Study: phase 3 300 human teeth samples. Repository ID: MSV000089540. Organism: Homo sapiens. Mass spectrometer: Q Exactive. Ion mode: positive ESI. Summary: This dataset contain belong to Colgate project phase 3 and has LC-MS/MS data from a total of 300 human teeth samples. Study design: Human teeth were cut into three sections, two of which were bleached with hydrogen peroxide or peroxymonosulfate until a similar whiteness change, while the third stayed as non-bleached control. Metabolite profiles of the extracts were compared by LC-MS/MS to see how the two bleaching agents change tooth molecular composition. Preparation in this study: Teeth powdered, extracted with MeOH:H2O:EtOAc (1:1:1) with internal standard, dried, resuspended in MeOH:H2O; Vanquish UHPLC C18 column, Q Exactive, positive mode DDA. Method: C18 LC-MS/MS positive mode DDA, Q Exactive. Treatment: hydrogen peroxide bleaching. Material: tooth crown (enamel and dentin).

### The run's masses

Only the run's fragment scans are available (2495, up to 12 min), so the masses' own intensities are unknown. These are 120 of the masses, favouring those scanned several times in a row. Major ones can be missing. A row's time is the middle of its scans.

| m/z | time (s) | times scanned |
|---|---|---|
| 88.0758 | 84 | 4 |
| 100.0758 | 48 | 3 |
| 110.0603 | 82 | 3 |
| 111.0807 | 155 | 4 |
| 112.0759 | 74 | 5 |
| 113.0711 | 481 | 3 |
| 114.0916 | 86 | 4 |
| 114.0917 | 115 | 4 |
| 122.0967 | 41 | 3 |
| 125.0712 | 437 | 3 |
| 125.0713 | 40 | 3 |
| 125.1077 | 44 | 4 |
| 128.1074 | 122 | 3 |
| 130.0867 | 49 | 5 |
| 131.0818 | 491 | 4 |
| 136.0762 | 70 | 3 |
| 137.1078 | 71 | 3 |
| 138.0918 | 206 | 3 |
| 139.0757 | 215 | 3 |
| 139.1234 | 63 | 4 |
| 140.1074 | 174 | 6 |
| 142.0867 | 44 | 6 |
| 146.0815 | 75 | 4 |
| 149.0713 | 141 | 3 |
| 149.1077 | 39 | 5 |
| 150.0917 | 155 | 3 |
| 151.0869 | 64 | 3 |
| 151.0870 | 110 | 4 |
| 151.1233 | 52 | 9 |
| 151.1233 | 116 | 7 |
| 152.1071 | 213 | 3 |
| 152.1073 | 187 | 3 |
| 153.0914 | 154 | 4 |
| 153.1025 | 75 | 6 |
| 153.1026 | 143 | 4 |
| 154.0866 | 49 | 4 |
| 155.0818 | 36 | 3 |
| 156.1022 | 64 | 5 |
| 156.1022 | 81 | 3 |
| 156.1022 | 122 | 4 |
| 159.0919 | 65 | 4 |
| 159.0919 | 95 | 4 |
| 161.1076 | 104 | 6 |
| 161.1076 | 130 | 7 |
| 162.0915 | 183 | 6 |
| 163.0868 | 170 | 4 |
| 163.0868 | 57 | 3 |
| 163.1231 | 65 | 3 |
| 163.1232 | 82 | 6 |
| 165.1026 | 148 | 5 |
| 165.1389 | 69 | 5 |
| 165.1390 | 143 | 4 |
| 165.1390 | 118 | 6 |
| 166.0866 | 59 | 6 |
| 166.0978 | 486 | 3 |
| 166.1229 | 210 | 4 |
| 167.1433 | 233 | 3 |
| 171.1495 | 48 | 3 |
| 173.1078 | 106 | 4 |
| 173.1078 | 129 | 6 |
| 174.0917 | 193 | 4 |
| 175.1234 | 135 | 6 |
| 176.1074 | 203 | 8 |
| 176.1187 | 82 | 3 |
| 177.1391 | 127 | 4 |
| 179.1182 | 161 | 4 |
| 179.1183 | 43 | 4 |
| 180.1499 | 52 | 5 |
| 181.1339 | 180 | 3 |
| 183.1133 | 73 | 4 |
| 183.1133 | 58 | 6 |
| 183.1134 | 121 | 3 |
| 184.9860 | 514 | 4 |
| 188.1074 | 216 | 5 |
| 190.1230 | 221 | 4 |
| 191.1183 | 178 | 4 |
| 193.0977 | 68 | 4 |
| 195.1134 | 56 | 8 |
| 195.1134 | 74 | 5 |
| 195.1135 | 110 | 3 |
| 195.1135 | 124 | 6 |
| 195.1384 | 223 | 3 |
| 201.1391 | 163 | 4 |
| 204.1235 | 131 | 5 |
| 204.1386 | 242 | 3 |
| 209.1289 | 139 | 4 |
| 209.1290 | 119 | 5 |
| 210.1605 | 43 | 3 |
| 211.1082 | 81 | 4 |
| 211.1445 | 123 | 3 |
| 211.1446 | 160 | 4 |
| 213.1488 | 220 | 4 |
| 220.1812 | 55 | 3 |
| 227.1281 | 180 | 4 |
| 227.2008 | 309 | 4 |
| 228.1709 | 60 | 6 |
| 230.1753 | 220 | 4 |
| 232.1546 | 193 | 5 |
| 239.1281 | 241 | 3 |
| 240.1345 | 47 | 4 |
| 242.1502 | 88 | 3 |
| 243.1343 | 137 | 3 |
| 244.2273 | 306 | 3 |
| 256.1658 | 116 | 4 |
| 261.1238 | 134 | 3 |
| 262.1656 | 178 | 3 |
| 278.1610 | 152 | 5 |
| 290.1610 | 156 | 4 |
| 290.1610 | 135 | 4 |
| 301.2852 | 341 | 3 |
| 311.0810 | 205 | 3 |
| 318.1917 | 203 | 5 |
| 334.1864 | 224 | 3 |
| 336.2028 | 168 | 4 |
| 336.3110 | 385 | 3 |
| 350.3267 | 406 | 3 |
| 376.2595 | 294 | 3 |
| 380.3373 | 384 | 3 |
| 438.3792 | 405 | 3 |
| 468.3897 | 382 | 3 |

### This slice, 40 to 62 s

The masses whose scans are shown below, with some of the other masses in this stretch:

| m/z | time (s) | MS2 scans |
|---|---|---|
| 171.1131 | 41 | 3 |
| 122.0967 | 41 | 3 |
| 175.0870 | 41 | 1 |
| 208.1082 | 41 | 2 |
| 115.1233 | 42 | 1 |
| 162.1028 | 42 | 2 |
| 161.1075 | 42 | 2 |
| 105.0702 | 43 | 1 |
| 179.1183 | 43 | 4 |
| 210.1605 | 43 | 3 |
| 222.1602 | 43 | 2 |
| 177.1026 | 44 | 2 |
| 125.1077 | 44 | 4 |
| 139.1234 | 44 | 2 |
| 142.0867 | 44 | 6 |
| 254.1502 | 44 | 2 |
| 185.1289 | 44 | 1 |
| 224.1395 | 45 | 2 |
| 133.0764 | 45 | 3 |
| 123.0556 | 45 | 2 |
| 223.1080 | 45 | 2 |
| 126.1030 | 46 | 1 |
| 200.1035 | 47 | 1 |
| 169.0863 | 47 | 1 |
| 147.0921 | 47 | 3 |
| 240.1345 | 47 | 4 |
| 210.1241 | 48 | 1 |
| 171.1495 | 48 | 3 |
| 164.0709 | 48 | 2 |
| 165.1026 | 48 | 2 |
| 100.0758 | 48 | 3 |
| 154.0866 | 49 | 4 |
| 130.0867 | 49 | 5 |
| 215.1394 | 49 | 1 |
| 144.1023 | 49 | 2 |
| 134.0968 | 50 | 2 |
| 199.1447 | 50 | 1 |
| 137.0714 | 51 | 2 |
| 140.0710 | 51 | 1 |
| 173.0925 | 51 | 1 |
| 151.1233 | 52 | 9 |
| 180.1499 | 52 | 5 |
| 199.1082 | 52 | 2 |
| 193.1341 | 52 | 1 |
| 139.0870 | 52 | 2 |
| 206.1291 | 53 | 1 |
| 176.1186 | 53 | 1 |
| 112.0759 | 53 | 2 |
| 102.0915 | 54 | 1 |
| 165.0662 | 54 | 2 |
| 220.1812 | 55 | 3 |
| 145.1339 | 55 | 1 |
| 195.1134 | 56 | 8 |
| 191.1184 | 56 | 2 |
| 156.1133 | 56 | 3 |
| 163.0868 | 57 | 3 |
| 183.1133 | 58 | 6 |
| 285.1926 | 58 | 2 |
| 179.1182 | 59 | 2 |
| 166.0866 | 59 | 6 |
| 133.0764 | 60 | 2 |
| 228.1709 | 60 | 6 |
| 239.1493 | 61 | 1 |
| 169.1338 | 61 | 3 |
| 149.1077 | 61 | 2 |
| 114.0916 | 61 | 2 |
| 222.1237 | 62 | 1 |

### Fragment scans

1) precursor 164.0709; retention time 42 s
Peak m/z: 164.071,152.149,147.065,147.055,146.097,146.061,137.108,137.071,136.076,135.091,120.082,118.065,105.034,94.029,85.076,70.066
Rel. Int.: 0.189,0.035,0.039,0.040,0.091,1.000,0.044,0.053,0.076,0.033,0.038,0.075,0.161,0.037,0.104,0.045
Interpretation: Likely formula C9H9NO2 ([M+H]+, ion C9H10NO2+).
Structure candidates for C9H9NO2 [M+H]+, most likely first: 3-hydroxy-3-methyloxindole, CC1(O)C(=O)Nc2ccccc21, p=9%; 1H-azonine-2-carboxylic acid, O=C(O)c1ccccccc[nH]1, p=4%; not listed, p=87%
Peaks: m/z 105.034 C7H5O+ loss of C2H5NO; m/z 118.065 C8H8N+ loss of CH2O2; m/z 136.076 C8H10NO+ loss of CO; m/z 146.061 C9H8NO+ loss of H2O; m/z 164.071 C9H10NO2+ precursor

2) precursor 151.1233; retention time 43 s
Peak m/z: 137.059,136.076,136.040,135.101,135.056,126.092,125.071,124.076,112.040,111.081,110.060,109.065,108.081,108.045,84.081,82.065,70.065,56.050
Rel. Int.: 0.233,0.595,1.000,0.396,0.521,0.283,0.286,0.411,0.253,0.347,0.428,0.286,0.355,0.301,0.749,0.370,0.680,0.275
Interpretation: Tentative composition C9H15N2+. This scan alone may not settle the call. Much of the strong signal is not assigned to this ion.

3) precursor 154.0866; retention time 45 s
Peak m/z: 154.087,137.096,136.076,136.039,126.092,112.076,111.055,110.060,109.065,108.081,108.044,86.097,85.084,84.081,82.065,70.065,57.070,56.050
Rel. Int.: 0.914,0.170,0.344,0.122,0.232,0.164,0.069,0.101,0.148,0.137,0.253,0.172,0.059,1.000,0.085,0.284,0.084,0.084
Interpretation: The ion is C8H12NO2+. This scan alone may not settle the call.
Peaks: m/z 56.050 C3H6N+ loss of C5H6O2; m/z 57.070 C4H9+ loss of C4H3NO2; m/z 70.065 C4H8N+ loss of C4H4O2; m/z 82.065 C5H8N+ loss of C3H4O2; m/z 84.081 C5H10N+ loss of C3H2O2; m/z 108.044 C6H6NO+ loss of C2H6O; m/z 108.081 C7H10N+ loss of CH2O2; m/z 109.065 C7H9O+ loss of CH3NO; m/z 110.060 C6H8NO+ loss of C2H4O; m/z 112.076 C6H10NO+ loss of C2H2O; m/z 126.092 C7H12NO+ loss of CO; m/z 136.076 C8H10NO+ loss of H2O; m/z 154.087 C8H12NO2+ precursor

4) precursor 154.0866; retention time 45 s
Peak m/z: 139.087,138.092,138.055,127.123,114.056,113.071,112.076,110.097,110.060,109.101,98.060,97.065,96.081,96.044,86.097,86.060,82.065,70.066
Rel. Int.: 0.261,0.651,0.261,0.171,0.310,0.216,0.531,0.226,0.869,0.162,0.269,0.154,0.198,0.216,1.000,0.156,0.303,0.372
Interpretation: Tentative composition C8H12NO2+.
Peaks: m/z 70.066 C4H8N+ loss of C4H4O2; m/z 82.065 C5H8N+ loss of C3H4O2; m/z 86.060 C4H8NO+ loss of C4H4O; m/z 96.044 C5H6NO+ loss of C3H6O; m/z 96.081 C6H10N+ loss of C2H2O2; m/z 97.065 C6H9O+ loss of C2H3NO; m/z 98.060 C5H8NO+ loss of C3H4O; m/z 110.060 C6H8NO+ loss of C2H4O; m/z 110.097 C7H12N+ loss of CO2; m/z 112.076 C6H10NO+ loss of C2H2O; m/z 114.056 C5H8NO2+ loss of C3H4; m/z 138.055 C7H8NO2+ loss of CH4

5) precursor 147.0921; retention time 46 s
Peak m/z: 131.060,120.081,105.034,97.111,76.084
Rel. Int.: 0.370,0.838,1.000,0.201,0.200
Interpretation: The ion is C9H11N2+. Much of the strong signal is not assigned to this ion.

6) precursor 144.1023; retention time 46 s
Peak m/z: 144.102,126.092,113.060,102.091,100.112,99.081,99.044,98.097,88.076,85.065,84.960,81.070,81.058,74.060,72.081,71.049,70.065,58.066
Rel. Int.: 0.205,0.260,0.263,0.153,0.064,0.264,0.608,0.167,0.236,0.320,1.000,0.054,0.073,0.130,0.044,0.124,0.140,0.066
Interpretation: The ion is C7H14NO2+.
Peaks: m/z 58.066 C3H8N+ loss of C4H6O2; m/z 70.065 C4H8N+ loss of C3H6O2; m/z 71.049 C4H7O+ loss of C3H7NO; m/z 72.081 C4H10N+ loss of C3H4O2; m/z 74.060 C3H8NO+ loss of C4H6O; m/z 81.070 C6H9+ loss of CH5NO2; m/z 85.065 C5H9O+ loss of C2H5NO; m/z 88.076 C4H10NO+ loss of C3H4O; m/z 98.097 C6H12N+ loss of CH2O2; m/z 99.044 C5H7O2+ loss of C2H7N; m/z 99.081 C6H11O+ loss of CH3NO; m/z 100.112 C6H14N+ loss of CO2; m/z 102.091 C5H12NO+ loss of C2H2O; m/z 113.060 C6H9O2+ loss of CH5N; m/z 126.092 C7H12NO+ loss of H2O; m/z 144.102 C7H14NO2+ precursor

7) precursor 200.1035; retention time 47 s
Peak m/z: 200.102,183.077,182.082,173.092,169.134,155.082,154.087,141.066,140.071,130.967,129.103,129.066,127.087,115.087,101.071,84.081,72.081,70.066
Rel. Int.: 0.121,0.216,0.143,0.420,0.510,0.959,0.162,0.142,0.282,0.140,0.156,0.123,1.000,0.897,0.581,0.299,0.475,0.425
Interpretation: Likely formula C8H13N3O3 ([M+H]+, ion C8H14N3O3+).
Peaks: m/z 70.066 C4H8N+; m/z 72.081 C4H10N+; m/z 84.081 C5H10N+; m/z 101.071 C4H9N2O+ loss of C4H5NO2; m/z 115.087 C5H11N2O+ loss of C3H3NO2; m/z 127.087 C6H11N2O+ loss of C2H3NO2; m/z 129.066 C5H9N2O2+ loss of C3H5NO; m/z 129.103 C6H13N2O+ loss of C2HNO2; m/z 140.071 C7H10NO2+ loss of CH4N2O; m/z 141.066 C6H9N2O2+ loss of C2H5NO; m/z 155.082 C7H11N2O2+ loss of CH3NO; m/z 173.092 C7H13N2O3+ loss of HCN; m/z 183.077 C8H11N2O3+ loss of NH3; m/z 200.102 C8H14N3O3+ precursor

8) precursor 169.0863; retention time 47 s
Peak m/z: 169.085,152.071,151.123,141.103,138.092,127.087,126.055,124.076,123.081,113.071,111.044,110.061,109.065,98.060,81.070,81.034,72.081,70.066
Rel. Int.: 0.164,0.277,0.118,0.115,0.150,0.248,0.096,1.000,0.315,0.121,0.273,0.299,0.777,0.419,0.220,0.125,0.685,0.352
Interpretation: Neutral losses: CH2O2 to 123.081, C2H4O2 to 109.065. Fragments with one fitting formula: 127.087 C6H11N2O+, 126.055 C6H8NO2+, 124.076 C7H10NO+, 123.081 C8H11O+, 113.071 C5H9N2O+, 111.044 C6H7O2+, 110.061 C6H8NO+, 109.065 C7H9O+, 98.060 C5H8NO+, 81.070 C6H9+, 81.034 C5H5O+. No formula scored well. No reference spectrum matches.

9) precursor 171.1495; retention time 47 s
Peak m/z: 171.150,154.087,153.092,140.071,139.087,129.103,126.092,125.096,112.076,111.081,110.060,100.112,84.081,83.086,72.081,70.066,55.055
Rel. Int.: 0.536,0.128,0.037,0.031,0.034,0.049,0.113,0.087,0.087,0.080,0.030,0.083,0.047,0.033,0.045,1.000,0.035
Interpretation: Likely formula C9H18N2O ([M+H]+, ion C9H19N2O+).
Peaks: m/z 70.066 C4H8N+; m/z 72.081 C4H10N+ loss of C5H9NO; m/z 84.081 C5H10N+ loss of C4H9NO; m/z 100.112 C6H14N+ loss of C3H5NO; m/z 111.081 C7H11O+ loss of C2H8N2; m/z 112.076 C6H10NO+ loss of C3H9N; m/z 125.096 C8H13O+ loss of CH6N2; m/z 126.092 C7H12NO+ loss of C2H7N; m/z 129.103 C6H13N2O+ loss of C3H6; m/z 171.150 C9H19N2O+ precursor

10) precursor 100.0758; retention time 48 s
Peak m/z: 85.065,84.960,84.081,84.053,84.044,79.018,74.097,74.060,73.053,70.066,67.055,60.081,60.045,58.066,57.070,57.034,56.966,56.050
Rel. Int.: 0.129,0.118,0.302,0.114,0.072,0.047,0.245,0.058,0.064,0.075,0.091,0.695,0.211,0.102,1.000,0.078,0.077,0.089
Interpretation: The ion is C5H10NO+.
Structure candidates, most likely first: Butyl isocyanate, CCCCN=C=O as [M+H]+, p=8%; Cyclopentenone, O=C1C=CCC1 as [M+NH4]+, p=4%; not listed, p=88%
Peaks: m/z 56.050 C3H6N+ loss of C2H4O; m/z 57.034 C3H5O+ loss of C2H5N; m/z 57.070 C4H9+ loss of HNCO; m/z 58.066 C3H8N+ loss of C2H2O; m/z 60.045 C2H6NO+ loss of C3H4; m/z 70.066 C4H8N+ loss of CH2O; m/z 74.060 C3H8NO+ loss of C2H2; m/z 84.044 C4H6NO+ loss of CH4

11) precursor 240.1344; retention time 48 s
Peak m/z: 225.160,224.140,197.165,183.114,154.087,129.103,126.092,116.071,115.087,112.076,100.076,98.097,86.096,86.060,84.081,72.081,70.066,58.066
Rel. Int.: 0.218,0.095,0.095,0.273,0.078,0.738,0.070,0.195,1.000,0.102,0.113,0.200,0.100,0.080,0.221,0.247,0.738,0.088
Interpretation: Likely formula C11H17N3O3 ([M+H]+, ion C11H18N3O3+). This scan alone may not settle the call.
Structure candidates for C11H17N3O3 [M+H]+, most likely first: O=C1CCC(C(=O)NCC(=O)N2CCCC2)N1, p=19%; not listed, p=81%
Peaks: m/z 58.066 C3H8N+; m/z 70.066 C4H8N+; m/z 72.081 C4H10N+; m/z 84.081 C5H10N+; m/z 86.060 C4H8NO+; m/z 86.096 C5H12N+; m/z 98.097 C6H12N+; m/z 100.076 C5H10NO+; m/z 112.076 C6H10NO+; m/z 115.087 C5H11N2O+; m/z 116.071 C5H10NO2+; m/z 126.092 C7H12NO+; m/z 129.103 C6H13N2O+; m/z 154.087 C8H12NO2+ loss of C3H6N2O; m/z 183.114 C9H15N2O2+ loss of C2H3NO

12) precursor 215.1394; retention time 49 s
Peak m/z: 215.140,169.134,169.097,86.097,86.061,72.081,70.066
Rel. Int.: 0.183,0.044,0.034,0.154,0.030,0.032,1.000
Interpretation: [M+H]+ of C10H18N2O3. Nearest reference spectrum H-Pro-Val-OH, CC(C)C(NC(=O)C1CCCN1)C(=O)O; the fit is partial, so an isomer is as likely.
Peaks: m/z 70.066 C4H8N+; m/z 72.081 C4H10N+; m/z 86.097 C5H12N+; m/z 169.134 C9H17N2O+ loss of CH2O2; m/z 215.140 C10H19N2O3+ precursor

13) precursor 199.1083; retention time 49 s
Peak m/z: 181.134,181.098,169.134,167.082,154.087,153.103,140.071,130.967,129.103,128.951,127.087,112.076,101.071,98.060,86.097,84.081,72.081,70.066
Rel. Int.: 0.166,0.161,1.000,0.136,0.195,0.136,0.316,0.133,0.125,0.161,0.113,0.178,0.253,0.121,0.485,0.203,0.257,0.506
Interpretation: Likely formula C9H14N2O3 ([M+H]+, ion C9H15N2O3+).
Peaks: m/z 70.066 C4H8N+; m/z 72.081 C4H10N+; m/z 84.081 C5H10N+; m/z 86.097 C5H12N+; m/z 98.060 C5H8NO+; m/z 101.071 C4H9N2O+ loss of C5H6O2; m/z 112.076 C6H10NO+ loss of C3H5NO2; m/z 127.087 C6H11N2O+ loss of C3H4O2; m/z 129.103 C6H13N2O+ loss of C3H2O2; m/z 140.071 C7H10NO2+ loss of C2H5NO; m/z 153.103 C8H13N2O+ loss of CH2O2; m/z 154.087 C8H12NO2+ loss of CH3NO; m/z 167.082 C8H11N2O2+ loss of CH4O; m/z 181.098 C9H13N2O2+ loss of H2O

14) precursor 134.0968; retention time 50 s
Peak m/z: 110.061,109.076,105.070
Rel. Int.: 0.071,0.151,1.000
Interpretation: The ion is C9H12N+. May be an in-source fragment.
Peaks: m/z 105.070 C8H9+ loss of CH3N

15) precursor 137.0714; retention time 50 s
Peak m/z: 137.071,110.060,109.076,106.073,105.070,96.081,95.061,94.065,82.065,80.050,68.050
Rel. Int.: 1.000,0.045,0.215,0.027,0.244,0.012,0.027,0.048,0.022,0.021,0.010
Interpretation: The ion is C7H9N2O+.
Peaks: m/z 68.050 C4H6N+ loss of C3H3NO; m/z 80.050 C5H6N+ loss of C2H3NO; m/z 82.065 C5H8N+ loss of C2HNO; m/z 94.065 C6H8N+ loss of HNCO; m/z 95.061 C5H7N2+ loss of C2H2O; m/z 109.076 C6H9N2+ loss of CO; m/z 110.060 C6H8NO+ loss of HCN; m/z 137.071 C7H9N2O+ precursor

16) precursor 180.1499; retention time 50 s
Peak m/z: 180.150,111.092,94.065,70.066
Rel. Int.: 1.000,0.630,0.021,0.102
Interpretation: The ion is C10H18N3+.
Peaks: m/z 70.066 C4H8N+; m/z 111.092 C6H11N2+ loss of C4H7N; m/z 180.150 C10H18N3+ precursor

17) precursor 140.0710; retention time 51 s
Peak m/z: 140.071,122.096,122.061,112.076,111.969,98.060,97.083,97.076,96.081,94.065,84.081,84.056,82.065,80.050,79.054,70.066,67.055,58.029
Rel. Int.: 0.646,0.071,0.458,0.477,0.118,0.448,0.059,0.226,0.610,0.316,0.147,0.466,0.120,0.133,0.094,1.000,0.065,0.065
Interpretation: The ion is C7H10NO2+.
Peaks: m/z 58.029 C2H4NO+ loss of C5H6O; m/z 67.055 C5H7+ loss of C2H3NO2; m/z 70.066 C4H8N+ loss of C3H2O2; m/z 79.054 C6H7+ loss of CH3NO2; m/z 80.050 C5H6N+ loss of C2H4O2; m/z 82.065 C5H8N+ loss of C2H2O2; m/z 84.081 C5H10N+ loss of C2O2; m/z 94.065 C6H8N+ loss of CH2O2; m/z 96.081 C6H10N+ loss of CO2; m/z 98.060 C5H8NO+ loss of C2H2O; m/z 112.076 C6H10NO+ loss of CO; m/z 122.061 C7H8NO+ loss of H2O; m/z 140.071 C7H10NO2+ precursor

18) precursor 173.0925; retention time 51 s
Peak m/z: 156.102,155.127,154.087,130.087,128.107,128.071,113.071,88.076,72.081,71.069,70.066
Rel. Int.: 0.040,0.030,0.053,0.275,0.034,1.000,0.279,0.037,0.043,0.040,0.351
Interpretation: Likely formula C7H12N2O3 ([M+H]+, ion C7H13N2O3+).
Structure candidates for C7H12N2O3 [M+H]+, most likely first: methyl (2S)-1-carbamoylpyrrolidine-2-carboxylate, COC(=O)C1CCCN1C(N)=O, p=37%; not listed, p=63%
Peaks: m/z 70.066 C4H8N+; m/z 72.081 C4H10N+; m/z 113.071 C5H9N2O+ loss of C2H4O2; m/z 128.071 C6H10NO2+ loss of CH3NO; m/z 130.087 C6H12NO2+ loss of HNCO

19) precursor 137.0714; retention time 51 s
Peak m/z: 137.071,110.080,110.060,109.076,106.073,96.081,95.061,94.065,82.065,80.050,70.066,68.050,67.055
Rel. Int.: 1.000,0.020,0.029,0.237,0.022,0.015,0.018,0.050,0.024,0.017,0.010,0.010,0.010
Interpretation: The ion is C7H9N2O+.
Peaks: m/z 67.055 C5H7+ loss of C2H2N2O; m/z 68.050 C4H6N+ loss of C3H3NO; m/z 70.066 C4H8N+ loss of C3HNO; m/z 80.050 C5H6N+ loss of C2H3NO; m/z 82.065 C5H8N+ loss of C2HNO; m/z 94.065 C6H8N+ loss of HNCO; m/z 95.061 C5H7N2+ loss of C2H2O; m/z 109.076 C6H9N2+ loss of CO; m/z 110.060 C6H8NO+ loss of HCN; m/z 137.071 C7H9N2O+ precursor

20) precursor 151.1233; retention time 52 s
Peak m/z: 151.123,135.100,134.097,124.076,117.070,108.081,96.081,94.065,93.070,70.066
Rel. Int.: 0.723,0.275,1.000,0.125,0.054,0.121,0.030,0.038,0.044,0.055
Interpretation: The ion is C9H15N2+.
Peaks: m/z 70.066 C4H8N+ loss of C5H7N; m/z 93.070 C7H9+ loss of C2H6N2; m/z 108.081 C7H10N+ loss of C2H5N; m/z 134.097 C9H12N+ loss of NH3; m/z 151.123 C9H15N2+ precursor

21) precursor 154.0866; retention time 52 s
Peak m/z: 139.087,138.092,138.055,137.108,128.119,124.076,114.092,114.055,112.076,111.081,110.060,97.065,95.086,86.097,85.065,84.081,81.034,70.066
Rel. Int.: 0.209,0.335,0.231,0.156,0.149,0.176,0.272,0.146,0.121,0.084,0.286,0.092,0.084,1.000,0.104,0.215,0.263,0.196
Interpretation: The ion is C8H12NO2+.
Peaks: m/z 70.066 C4H8N+ loss of C4H4O2; m/z 81.034 C5H5O+ loss of C3H7NO; m/z 84.081 C5H10N+ loss of C3H2O2; m/z 85.065 C5H9O+ loss of C3H3NO; m/z 95.086 C7H11+ loss of CHNO2; m/z 97.065 C6H9O+ loss of C2H3NO; m/z 110.060 C6H8NO+ loss of C2H4O; m/z 111.081 C7H11O+ loss of HNCO; m/z 112.076 C6H10NO+ loss of C2H2O; m/z 114.055 C5H8NO2+ loss of C3H4; m/z 124.076 C7H10NO+ loss of CH2O; m/z 138.055 C7H8NO2+ loss of CH4

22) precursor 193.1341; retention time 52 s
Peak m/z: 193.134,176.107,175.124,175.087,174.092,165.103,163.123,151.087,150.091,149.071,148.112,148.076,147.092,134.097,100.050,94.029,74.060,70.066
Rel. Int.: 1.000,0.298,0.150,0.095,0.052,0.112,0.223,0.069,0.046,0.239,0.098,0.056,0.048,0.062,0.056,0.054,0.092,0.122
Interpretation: The ion is C11H17N2O+.
Peaks: m/z 70.066 C4H8N+; m/z 74.060 C3H8NO+; m/z 94.029 C5H4NO+ loss of C6H13N; m/z 134.097 C9H12N+ loss of C2H5NO; m/z 147.092 C9H11N2+ loss of C2H6O; m/z 148.076 C9H10NO+ loss of C2H7N; m/z 148.112 C10H14N+ loss of CH3NO; m/z 149.071 C8H9N2O+ loss of C3H8; m/z 150.091 C9H12NO+ loss of C2H5N; m/z 151.087 C8H11N2O+ loss of C3H6; m/z 163.123 C10H15N2+ loss of CH2O; m/z 165.103 C9H13N2O+ loss of C2H4; m/z 175.124 C11H15N2+ loss of H2O; m/z 176.107 C11H14NO+ loss of NH3; m/z 193.134 C11H17N2O+ precursor

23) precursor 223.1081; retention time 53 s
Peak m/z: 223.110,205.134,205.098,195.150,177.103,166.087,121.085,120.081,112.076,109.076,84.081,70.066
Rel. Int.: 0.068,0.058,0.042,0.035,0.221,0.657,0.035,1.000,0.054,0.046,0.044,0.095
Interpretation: Appears at about the same time as scan 11, and the two masses fit one molecule, C11H17N3O3, as [M+H]+ there and [M+H-NH3]+ here. From this scan alone: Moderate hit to Glycyl-L-phenylalanine, NCC(=O)NC(Cc1ccccc1)C(=O)O; C11H14N2O3 as [M+H]+. The formula is firmer than the structure.
Peaks: m/z 120.081 C8H10N+; m/z 166.087 C9H12NO2+ loss of C2H3NO; m/z 177.103 C10H13N2O+ loss of CH2O2; m/z 205.098 C11H13N2O2+ loss of H2O; m/z 223.110 C11H15N2O3+ precursor

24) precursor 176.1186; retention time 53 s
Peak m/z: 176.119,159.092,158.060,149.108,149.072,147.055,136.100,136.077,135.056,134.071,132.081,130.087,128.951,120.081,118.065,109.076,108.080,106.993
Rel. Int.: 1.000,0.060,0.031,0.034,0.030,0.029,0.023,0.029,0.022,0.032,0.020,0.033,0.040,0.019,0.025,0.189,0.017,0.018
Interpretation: The ion is C10H14N3+.
Peaks: m/z 108.080 C7H10N+ loss of C3H4N2; m/z 109.076 C6H9N2+ loss of C4H5N; m/z 118.065 C8H8N+ loss of C2H6N2; m/z 120.081 C8H10N+ loss of C2H4N2; m/z 132.081 C9H10N+ loss of CH4N2; m/z 134.071 C7H8N3+ loss of C3H6; m/z 136.100 C8H12N2+•; m/z 149.108 C9H13N2+ loss of HCN; m/z 159.092 C10H11N2+ loss of NH3; m/z 176.119 C10H14N3+ precursor

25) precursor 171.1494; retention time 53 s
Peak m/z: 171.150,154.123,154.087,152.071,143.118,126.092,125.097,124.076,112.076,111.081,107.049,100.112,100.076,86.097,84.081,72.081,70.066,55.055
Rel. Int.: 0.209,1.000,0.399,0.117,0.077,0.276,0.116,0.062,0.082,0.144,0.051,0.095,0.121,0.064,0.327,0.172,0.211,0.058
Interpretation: Likely formula C9H18N2O ([M+H]+, ion C9H19N2O+).
Peaks: m/z 55.055 C4H7+; m/z 70.066 C4H8N+; m/z 72.081 C4H10N+ loss of C5H9NO; m/z 84.081 C5H10N+ loss of C4H9NO; m/z 86.097 C5H12N+ loss of C4H7NO; m/z 100.076 C5H10NO+ loss of C4H9N; m/z 100.112 C6H14N+ loss of C3H5NO; m/z 111.081 C7H11O+ loss of C2H8N2; m/z 112.076 C6H10NO+ loss of C3H9N; m/z 125.097 C8H13O+ loss of CH6N2; m/z 126.092 C7H12NO+ loss of C2H7N; m/z 143.118 C7H15N2O+ loss of C2H4; m/z 154.123 C9H16NO+ loss of NH3; m/z 171.150 C9H19N2O+ precursor

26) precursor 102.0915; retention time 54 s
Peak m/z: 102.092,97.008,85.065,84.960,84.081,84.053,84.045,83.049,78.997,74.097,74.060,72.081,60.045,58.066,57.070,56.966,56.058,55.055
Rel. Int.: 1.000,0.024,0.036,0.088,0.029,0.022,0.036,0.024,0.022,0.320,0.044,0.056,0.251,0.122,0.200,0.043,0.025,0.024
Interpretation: The ion is C5H12NO+.
Peaks: m/z 55.055 C4H7+ loss of CH5NO; m/z 57.070 C4H9+ loss of CH3NO; m/z 58.066 C3H8N+ loss of C2H4O; m/z 60.045 C2H6NO+ loss of C3H6; m/z 72.081 C4H10N+ loss of CH2O; m/z 74.060 C3H8NO+ loss of C2H4; m/z 74.097 C4H12N+ loss of CO; m/z 84.081 C5H10N+ loss of H2O; m/z 85.065 C5H9O+ loss of NH3; m/z 102.092 C5H12NO+ precursor

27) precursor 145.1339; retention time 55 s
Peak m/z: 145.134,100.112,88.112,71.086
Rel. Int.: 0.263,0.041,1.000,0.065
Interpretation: Likely formula C7H16N2O ([M+H]+, ion C7H17N2O+).
Peaks: m/z 71.086 C5H11+ loss of C2H6N2O; m/z 88.112 C5H14N+ loss of C2H3NO; m/z 100.112 C6H14N+ loss of CH3NO; m/z 145.134 C7H17N2O+ precursor

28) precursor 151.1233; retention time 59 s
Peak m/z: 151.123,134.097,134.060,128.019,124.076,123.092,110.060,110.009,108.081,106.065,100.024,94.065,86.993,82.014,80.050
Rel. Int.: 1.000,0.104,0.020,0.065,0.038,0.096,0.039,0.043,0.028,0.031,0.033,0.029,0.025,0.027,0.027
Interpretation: The ion is C9H15N2+.
Peaks: m/z 80.050 C5H6N+ loss of C4H9N; m/z 94.065 C6H8N+ loss of C3H7N; m/z 106.065 C7H8N+ loss of C2H7N; m/z 108.081 C7H10N+ loss of C2H5N; m/z 123.092 C7H11N2+ loss of C2H4; m/z 134.097 C9H12N+ loss of NH3; m/z 151.123 C9H15N2+ precursor

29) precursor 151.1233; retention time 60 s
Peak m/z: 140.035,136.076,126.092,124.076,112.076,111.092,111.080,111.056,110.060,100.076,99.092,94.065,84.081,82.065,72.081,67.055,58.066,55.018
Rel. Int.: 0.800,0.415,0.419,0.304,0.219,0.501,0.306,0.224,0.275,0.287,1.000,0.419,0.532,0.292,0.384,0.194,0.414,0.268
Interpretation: The ion is C9H15N2+.
Peaks: m/z 58.066 C3H8N+ loss of C6H7N; m/z 67.055 C5H7+ loss of C4H8N2; m/z 72.081 C4H10N+ loss of C5H5N; m/z 82.065 C5H8N+ loss of C4H7N; m/z 84.081 C5H10N+ loss of C4H5N; m/z 94.065 C6H8N+ loss of C3H7N; m/z 99.092 C5H11N2+ loss of C4H4; m/z 111.092 C6H11N2+ loss of C3H4

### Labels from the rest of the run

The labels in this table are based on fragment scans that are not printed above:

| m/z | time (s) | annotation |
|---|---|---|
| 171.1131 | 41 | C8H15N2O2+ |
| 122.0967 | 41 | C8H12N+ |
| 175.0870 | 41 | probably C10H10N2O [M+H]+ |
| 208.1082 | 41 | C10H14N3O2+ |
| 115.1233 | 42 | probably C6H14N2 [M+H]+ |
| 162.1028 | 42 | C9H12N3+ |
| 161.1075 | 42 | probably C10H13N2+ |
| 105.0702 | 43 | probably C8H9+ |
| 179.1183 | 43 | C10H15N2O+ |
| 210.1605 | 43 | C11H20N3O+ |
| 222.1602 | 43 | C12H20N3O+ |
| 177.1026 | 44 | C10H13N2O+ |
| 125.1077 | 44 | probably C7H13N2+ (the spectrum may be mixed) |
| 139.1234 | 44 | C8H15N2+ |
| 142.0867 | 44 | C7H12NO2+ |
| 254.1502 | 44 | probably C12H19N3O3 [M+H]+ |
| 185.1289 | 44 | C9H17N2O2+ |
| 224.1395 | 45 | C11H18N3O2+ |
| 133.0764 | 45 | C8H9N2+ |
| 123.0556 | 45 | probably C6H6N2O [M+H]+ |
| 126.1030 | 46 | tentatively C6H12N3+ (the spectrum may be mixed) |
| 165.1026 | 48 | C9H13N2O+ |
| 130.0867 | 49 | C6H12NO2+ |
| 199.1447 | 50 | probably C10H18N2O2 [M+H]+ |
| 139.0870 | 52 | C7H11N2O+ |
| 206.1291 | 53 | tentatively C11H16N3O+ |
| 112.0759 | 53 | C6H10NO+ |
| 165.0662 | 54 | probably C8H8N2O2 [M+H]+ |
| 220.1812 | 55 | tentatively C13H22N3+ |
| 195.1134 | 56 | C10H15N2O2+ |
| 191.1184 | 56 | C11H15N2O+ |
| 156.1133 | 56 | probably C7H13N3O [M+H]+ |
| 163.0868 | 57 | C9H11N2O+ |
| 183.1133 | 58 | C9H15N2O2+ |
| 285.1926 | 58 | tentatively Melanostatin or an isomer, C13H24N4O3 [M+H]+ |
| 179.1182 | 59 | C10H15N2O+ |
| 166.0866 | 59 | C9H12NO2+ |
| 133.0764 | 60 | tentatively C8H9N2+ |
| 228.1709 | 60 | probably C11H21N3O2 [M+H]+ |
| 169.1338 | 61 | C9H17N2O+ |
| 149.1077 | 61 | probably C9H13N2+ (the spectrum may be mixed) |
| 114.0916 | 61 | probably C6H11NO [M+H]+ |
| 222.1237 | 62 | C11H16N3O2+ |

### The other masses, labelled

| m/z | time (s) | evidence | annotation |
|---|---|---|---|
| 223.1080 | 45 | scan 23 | tentatively Glycyl-L-phenylalanine or an isomer, C11H14N2O3 [M+H]+ |
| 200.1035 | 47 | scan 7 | probably C8H13N3O3 [M+H]+ |
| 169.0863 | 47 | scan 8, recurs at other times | no label (perhaps background, or a peak's tail) |
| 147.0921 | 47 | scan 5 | probably C9H11N2+ (the spectrum may be mixed) |
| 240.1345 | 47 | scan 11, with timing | probably [M+NH4]+ of the molecule that gives 223.1080 (tentatively Glycyl-L-phenylalanine or an isomer) |
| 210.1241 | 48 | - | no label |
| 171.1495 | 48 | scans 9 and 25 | probably C9H18N2O [M+H]+ |
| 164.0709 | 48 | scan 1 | probably C9H9NO2 [M+H]+ |
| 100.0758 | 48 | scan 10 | C5H10NO+ |
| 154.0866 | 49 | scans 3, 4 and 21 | probably C8H12NO2+ |
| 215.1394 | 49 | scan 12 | tentatively H-Pro-Val-OH or an isomer, C10H18N2O3 [M+H]+ |
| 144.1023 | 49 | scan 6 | C7H14NO2+ |
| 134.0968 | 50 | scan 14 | C9H12N+ |
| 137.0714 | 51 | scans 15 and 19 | C7H9N2O+ |
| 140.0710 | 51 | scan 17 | C7H10NO2+ |
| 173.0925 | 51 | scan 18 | probably C7H12N2O3 [M+H]+ |
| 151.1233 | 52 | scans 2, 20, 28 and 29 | tentatively C9H15N2+ (the spectrum may be mixed) |
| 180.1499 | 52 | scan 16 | C10H18N3+ |
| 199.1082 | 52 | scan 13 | probably C9H14N2O3 [M+H]+ |
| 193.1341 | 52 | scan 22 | C11H17N2O+ |
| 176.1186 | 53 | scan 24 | C10H14N3+ |
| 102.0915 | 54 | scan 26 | C5H12NO+ |
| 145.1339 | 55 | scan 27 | probably C7H16N2O [M+H]+ |
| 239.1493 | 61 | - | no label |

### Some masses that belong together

- At 45 s, 2 masses probably come from one molecule, tentatively Glycyl-L-phenylalanine or an isomer (C11H14N2O3): 223.1080 [M+H]+ and 240.1345 [M+NH4]+.